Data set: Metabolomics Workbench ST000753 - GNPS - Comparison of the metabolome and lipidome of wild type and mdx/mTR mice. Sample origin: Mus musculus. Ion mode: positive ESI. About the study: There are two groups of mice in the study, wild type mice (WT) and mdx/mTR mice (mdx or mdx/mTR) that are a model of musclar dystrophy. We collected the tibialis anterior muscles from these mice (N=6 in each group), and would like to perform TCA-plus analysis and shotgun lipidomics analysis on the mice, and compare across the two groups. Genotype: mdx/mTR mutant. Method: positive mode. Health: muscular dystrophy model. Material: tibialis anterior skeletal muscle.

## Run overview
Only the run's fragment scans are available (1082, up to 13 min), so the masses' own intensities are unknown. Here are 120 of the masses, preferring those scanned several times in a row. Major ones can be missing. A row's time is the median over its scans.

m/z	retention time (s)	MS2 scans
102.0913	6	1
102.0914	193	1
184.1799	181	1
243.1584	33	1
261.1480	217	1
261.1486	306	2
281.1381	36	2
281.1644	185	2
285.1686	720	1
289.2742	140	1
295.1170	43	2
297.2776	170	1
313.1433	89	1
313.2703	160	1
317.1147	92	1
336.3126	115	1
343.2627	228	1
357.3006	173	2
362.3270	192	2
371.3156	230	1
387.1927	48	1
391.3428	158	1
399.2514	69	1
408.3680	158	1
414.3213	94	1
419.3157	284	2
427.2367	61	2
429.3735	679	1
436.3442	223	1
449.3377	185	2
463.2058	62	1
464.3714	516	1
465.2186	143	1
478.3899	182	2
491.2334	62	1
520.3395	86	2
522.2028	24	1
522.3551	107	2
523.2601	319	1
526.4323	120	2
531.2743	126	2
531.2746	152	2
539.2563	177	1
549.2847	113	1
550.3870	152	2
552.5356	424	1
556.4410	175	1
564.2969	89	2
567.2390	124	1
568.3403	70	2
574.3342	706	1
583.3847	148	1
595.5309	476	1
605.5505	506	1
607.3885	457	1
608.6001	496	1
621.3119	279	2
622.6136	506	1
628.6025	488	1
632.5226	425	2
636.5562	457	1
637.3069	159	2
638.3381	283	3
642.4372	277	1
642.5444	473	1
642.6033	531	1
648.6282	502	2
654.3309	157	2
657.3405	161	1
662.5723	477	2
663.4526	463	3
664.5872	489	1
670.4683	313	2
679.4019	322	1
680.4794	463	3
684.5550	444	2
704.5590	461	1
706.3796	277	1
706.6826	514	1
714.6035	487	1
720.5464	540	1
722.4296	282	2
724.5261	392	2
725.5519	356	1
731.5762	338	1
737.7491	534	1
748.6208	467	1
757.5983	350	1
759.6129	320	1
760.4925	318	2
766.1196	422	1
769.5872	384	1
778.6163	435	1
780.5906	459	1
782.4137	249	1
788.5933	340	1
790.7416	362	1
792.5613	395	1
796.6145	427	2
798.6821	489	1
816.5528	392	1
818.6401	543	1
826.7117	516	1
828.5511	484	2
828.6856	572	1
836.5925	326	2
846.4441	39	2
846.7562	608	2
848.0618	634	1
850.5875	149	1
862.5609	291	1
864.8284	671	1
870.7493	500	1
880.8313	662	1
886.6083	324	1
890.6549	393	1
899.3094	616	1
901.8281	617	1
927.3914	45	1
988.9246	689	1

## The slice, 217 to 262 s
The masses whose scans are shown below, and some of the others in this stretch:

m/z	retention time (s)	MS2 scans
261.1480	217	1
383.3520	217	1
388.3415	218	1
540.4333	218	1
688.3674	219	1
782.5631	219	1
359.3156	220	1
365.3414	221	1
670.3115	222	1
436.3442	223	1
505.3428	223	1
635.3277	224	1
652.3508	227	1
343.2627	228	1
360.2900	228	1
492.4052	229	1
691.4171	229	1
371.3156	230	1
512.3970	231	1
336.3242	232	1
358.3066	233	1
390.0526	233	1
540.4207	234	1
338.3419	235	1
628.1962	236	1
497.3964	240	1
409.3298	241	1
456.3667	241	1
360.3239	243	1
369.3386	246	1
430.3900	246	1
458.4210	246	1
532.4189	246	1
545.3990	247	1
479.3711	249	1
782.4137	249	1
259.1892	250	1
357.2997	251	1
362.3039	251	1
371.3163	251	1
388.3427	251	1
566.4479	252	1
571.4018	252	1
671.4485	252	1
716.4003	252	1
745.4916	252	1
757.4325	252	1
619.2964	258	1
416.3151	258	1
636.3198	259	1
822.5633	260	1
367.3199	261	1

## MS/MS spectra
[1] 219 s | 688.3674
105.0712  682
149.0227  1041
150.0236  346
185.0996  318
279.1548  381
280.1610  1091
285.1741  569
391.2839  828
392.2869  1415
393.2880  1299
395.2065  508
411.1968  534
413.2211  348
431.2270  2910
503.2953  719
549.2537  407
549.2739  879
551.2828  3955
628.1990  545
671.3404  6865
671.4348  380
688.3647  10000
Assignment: Precursor loses NH3 to 671.3404. Ranked ion formulas (unconfirmed): C40H52FN3O4P+, score 0.09.

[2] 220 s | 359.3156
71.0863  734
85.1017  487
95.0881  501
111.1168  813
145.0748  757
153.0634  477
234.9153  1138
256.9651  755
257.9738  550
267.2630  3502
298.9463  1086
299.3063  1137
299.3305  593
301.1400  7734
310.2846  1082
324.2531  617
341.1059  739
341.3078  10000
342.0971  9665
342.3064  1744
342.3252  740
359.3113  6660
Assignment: The ion is C21H43O4+. A better scan would help confirm this.

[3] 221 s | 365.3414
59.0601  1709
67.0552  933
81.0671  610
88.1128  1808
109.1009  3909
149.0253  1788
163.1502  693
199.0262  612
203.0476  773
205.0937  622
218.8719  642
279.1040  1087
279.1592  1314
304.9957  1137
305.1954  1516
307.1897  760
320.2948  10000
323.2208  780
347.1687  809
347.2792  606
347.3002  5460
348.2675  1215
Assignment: Ion formula probably C24H45O2+. This ion alone may not settle the call.

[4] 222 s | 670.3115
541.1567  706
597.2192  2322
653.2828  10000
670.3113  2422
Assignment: Precursor loses NH3 to 653.2828. Ranked ion formulas (unconfirmed): C50H40NO+, score 0.31.

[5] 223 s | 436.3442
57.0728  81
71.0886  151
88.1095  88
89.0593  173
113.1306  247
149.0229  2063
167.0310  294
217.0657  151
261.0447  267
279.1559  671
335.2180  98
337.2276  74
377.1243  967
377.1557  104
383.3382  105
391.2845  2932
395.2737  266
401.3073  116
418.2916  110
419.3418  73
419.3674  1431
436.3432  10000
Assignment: Ion C26H46NO4+, likely [M+NH4]+ of C26H42O4; structure open. A better scan would help confirm this. Estimated probability 0.83.
Fragment ions:
  436.3432 C26H46NO4+ (precursor)
  391.2845 C24H39O4+ loss of C2H7N
  149.0229 C8H5O3+

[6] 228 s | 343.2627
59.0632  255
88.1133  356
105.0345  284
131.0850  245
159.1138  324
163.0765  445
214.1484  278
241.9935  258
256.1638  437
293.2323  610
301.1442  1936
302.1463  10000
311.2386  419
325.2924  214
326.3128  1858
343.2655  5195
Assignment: Ion formula probably C23H35O2+. This ion alone may not settle the call. Much of the strong signal is not assigned to this ion.

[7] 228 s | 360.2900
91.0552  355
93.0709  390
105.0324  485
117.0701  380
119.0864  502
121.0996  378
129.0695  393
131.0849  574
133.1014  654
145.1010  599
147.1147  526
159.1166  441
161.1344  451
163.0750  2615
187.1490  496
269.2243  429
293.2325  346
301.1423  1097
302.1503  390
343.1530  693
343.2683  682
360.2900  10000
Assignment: Ion formula probably C23H38NO2+. Estimated probability 0.78.
Fragment ions:
  360.2900 C23H38NO2+ (precursor)
  187.1490 C14H19+
  163.0750 C10H11O2+
  159.1166 C12H15+
  145.1010 C11H13+
  133.1014 C10H13+
  131.0849 C10H11+
  129.0695 C10H9+
  119.0864 C9H11+
  117.0701 C9H9+
  93.0709 C7H9+
  91.0552 C7H7+

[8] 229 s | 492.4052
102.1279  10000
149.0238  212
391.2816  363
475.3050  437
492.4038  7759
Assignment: Ion formula probably C30H54NO4+. Estimated probability 0.81.

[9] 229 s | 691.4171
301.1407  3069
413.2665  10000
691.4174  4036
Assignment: Ion formula probably C40H60NaO8+. Estimated probability 0.90.
Fragment ions:
  691.4174 C40H60NaO8+ (precursor)
  301.1407 C16H22NaO4+

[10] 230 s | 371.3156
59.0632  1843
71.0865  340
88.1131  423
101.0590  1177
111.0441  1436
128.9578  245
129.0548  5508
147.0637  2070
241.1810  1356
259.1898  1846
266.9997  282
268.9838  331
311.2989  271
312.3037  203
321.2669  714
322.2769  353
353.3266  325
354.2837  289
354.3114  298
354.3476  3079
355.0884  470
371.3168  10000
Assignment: Ion formula probably C22H43O4+. The call may need more than this one scan. Estimated probability 0.59.
Chance of each structure for C22H42O4 [M+H]+:
  Di(2-ethylhexyl) adipate, CCCCC(CC)COC(=O)CCCCC(=O)OCC(CC)CCCC 0.33
  Dioctyl adipate, CCCCCCCCOC(=O)CCCCC(=O)OCCCCCCCC 0.06
  not listed 0.61
Fragment ions:
  371.3168 C22H43O4+ (precursor)
  259.1898 C14H27O4+
  241.1810 C14H25O3+
  129.0548 C6H9O3+
  111.0441 C6H7O2+
  101.0590 C5H9O2+
  71.0865 C5H11+

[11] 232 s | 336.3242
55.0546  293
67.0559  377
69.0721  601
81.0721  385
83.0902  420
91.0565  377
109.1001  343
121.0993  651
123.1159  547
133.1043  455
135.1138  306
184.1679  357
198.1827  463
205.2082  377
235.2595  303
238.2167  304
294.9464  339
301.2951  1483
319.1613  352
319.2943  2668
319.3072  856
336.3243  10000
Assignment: Low-mass fragments fit 55.0546 C4H7+.

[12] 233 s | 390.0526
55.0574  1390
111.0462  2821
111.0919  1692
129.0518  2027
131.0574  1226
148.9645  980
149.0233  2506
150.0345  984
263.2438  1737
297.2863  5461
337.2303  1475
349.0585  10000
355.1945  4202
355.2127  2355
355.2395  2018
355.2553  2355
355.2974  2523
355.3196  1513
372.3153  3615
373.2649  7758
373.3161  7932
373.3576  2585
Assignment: Low-mass fragments fit 111.0919 C6H11N2+.

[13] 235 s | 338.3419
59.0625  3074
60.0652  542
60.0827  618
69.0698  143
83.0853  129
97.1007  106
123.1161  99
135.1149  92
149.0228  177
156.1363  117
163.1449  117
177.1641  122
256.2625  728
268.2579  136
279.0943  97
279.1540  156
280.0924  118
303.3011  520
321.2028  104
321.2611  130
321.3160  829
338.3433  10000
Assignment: The ion is C22H44NO+.

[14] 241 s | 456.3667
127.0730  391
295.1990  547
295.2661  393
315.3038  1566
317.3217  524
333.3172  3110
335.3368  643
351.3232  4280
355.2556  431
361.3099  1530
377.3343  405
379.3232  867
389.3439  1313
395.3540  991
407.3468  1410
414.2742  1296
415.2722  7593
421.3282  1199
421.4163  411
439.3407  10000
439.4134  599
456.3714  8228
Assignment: Precursor loses NH3 to 439.3407, H2O + NH3 to 421.3282.

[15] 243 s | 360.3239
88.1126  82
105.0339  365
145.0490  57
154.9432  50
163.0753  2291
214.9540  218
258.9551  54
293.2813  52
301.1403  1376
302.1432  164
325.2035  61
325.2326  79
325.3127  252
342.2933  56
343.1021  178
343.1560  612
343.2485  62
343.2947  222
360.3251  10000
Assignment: The ion is C22H43NNaO+. This ion alone may not settle the call.

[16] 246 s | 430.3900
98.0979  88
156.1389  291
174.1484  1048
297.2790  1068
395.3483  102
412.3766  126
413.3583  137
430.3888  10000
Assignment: Ion C25H52NO4+, likely [M+H]+ of C25H51NO4; structure open. Estimated probability 0.98. Class: Fatty Acyls.
Chance of each structure for C25H51NO4 [M+H]+:
  CCCCCCCCCCCCCCCC(=O)OC(C)CN(CC(C)O)CC(C)O (in silico) 0.17
  not listed 0.83
Fragment ions:
  430.3888 C25H52NO4+ (precursor)
  412.3766 C25H50NO3+ loss of H2O
  297.2790 C19H37O2+
  174.1484 C9H20NO2+
  156.1389 C9H18NO+

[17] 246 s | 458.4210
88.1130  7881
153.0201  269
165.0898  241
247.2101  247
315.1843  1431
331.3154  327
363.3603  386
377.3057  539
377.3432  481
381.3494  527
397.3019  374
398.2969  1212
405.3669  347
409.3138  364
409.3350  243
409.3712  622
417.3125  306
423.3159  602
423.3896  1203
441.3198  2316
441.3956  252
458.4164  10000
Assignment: Low-mass fragments fit 88.1130 C5H14N+. Ranked ion formulas (unconfirmed): C27H56NO4+, score 0.28.

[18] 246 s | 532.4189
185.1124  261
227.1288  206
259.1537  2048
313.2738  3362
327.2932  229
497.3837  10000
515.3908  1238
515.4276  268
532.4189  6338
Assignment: Precursor loses NH3 to 515.3908, H2O + NH3 to 497.3837. Ranked ion formulas (unconfirmed): C29H58NO7+, score 0.41.

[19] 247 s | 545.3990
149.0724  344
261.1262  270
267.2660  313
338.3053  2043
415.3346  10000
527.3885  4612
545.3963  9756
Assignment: Ion C29H57N2O5S+, likely [M+H]+ of C29H56N2O5S; structure open. Estimated probability 0.94.
Chance of each structure for C29H56N2O5S [M+H]+:
  CCCCCCCCCCCCCCCCCC(=O)SCCNC(=O)CCNC(=O)C(O)C(C)(C)CO (in silico) 0.17
  not listed 0.83
Fragment ions:
  545.3963 C29H57N2O5S+ (precursor)
  527.3885 C29H55N2O4S+ loss of H2O
  338.3053 C21H40NO2+

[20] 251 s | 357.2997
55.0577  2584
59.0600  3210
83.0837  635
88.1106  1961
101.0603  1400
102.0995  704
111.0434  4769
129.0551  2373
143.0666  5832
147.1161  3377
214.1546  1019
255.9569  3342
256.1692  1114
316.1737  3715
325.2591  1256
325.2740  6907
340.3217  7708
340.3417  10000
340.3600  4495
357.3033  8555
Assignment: Precursor loses CH4O to 325.2740. Low-mass fragments fit 147.1161 C11H15+, 129.0551 C6H9O3+, 101.0603 C5H9O2+, 59.0600 C2H7N2+.

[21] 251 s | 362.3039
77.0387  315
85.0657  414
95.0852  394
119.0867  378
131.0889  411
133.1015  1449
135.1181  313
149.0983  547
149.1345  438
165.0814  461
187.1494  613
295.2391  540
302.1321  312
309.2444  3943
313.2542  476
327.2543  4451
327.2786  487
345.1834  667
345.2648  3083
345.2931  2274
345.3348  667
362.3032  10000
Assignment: Low-mass fragments fit 133.1015 C10H13+, 95.0852 C7H11+, 85.0657 C5H9O+, 77.0387 C6H5+. Ranked ion formulas (unconfirmed): C23H40NO2+, score 0.45.

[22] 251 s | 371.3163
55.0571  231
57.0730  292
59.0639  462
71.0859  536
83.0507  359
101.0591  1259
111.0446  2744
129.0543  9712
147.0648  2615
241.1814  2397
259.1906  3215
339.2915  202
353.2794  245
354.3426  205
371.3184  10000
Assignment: The ion is C22H43O4+. Estimated probability 1.00. Class: Fatty Acyls.
Fragment ions:
  371.3184 C22H43O4+ (precursor)
  259.1906 C14H27O4+
  241.1814 C14H25O3+
  147.0648 C6H11O4+
  129.0543 C6H9O3+
  111.0446 C6H7O2+
  101.0591 C5H9O2+
  71.0859 C5H11+

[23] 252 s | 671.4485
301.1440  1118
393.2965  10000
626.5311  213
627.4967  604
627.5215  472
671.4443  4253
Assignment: Ion formula probably C38H64NaO8+. Estimated probability 0.69.
Fragment ions:
  671.4443 C38H64NaO8+ (precursor)
  393.2965 C22H42NaO4+
  301.1440 C18H21O4+

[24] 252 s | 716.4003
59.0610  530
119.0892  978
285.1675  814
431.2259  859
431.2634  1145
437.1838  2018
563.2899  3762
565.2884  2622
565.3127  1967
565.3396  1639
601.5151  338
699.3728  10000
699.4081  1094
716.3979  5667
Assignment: Precursor loses NH3 to 699.3728. Low-mass fragments fit 59.0610 C2H7N2+. Ranked ion formulas (unconfirmed): C38H55N5NaO7+, score 0.13; C40H54N5O7+, score 0.09.

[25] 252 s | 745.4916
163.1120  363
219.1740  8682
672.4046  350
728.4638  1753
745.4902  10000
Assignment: Tentatively CC(C)(C)c1cc(Cn2c(=O)n(Cc3cc(C(C)(C)C)c(O)c(C(C)(C)C)c3)c(=O)n(Cc3cc(C(C)(C)C)c(O)c(C(C)(C)C)c3)c2=O)ccc1O (C44H61N3O6, [M+NH4]+). Estimated probability 0.67. Class: Benzene and substituted derivatives.
Chance of each structure for C44H61N3O6 [M+NH4]+:
  CC(C)(C)c1cc(Cn2c(=O)n(Cc3cc(C(C)(C)C)c(O)c(C(C)(C)C)c3)c(=O)n(Cc3cc(C(C)(C)C)c(O)c(C(C)(C)C)c3)c2=O)ccc1O 0.67
  not listed 0.33
Fragment ions:
  745.4902 C44H65N4O6+ (precursor)
  728.4638 C44H62N3O6+ loss of NH3
  672.4046 C40H54N3O6+ loss of C4H11N
  219.1740 C15H23O+
  163.1120 C11H15O+

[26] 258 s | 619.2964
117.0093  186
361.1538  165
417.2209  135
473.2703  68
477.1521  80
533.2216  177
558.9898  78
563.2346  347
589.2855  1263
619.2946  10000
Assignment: Precursor loses CH2O to 589.2855, C4H8 to 563.2346.

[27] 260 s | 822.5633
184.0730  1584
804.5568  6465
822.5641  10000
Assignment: Ion C46H81NO9P+, likely [M+H]+ of C46H80NO9P; structure open. Estimated probability 0.95. Class: Glycerophospholipids.
Fragment ions:
  822.5641 C46H81NO9P+ (precursor)
  804.5568 C46H79NO8P+ loss of H2O
  184.0730 C5H15NO4P+

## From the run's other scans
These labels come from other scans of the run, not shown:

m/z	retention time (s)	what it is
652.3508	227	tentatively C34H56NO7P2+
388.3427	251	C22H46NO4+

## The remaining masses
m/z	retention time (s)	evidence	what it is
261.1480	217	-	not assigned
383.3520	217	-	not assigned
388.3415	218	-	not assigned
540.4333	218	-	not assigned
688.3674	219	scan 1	not assigned
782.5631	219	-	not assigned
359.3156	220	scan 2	probably C21H43O4+
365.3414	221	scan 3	tentatively C24H45O2+
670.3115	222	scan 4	not assigned
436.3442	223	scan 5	probably C26H42O4 [M+NH4]+
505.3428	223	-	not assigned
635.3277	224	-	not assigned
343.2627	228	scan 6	tentatively C23H35O2+ (the spectrum may be mixed)
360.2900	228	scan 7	tentatively C23H38NO2+
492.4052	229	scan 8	tentatively C30H54NO4+
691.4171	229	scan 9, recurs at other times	tentatively C40H60NaO8+ (perhaps background, or a peak's tail)
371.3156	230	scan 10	tentatively C22H43O4+
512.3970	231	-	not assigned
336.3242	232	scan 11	not assigned
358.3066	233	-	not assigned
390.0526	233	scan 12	not assigned
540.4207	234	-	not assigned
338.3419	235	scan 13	probably C22H44NO+
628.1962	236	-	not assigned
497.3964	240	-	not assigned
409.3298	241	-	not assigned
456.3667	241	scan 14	not assigned
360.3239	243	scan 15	probably C22H43NNaO+
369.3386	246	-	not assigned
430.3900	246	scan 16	probably C25H51NO4 [M+H]+
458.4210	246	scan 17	not assigned
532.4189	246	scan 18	not assigned
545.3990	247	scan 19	probably C29H56N2O5S [M+H]+
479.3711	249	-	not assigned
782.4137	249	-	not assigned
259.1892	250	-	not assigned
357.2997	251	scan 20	not assigned
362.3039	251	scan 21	not assigned
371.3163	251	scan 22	C22H43O4+
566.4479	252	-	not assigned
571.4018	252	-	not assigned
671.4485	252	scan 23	tentatively C38H64NaO8+
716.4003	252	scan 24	not assigned
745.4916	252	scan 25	tentatively CC(C)(C)c1cc(Cn2c(=O)n(Cc3cc(C(C)(C)C)c(O)c(C(C)(C)C)c3)c(=O)n(Cc3cc(C(C)(C)C)c(O)c(C(C)(C)C)c3)c2=O)ccc1O, C44H61N3O6 [M+NH4]+, usually a lab contaminant
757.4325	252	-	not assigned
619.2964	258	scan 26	not assigned
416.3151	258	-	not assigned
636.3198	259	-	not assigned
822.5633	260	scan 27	probably C46H80NO9P [M+H]+
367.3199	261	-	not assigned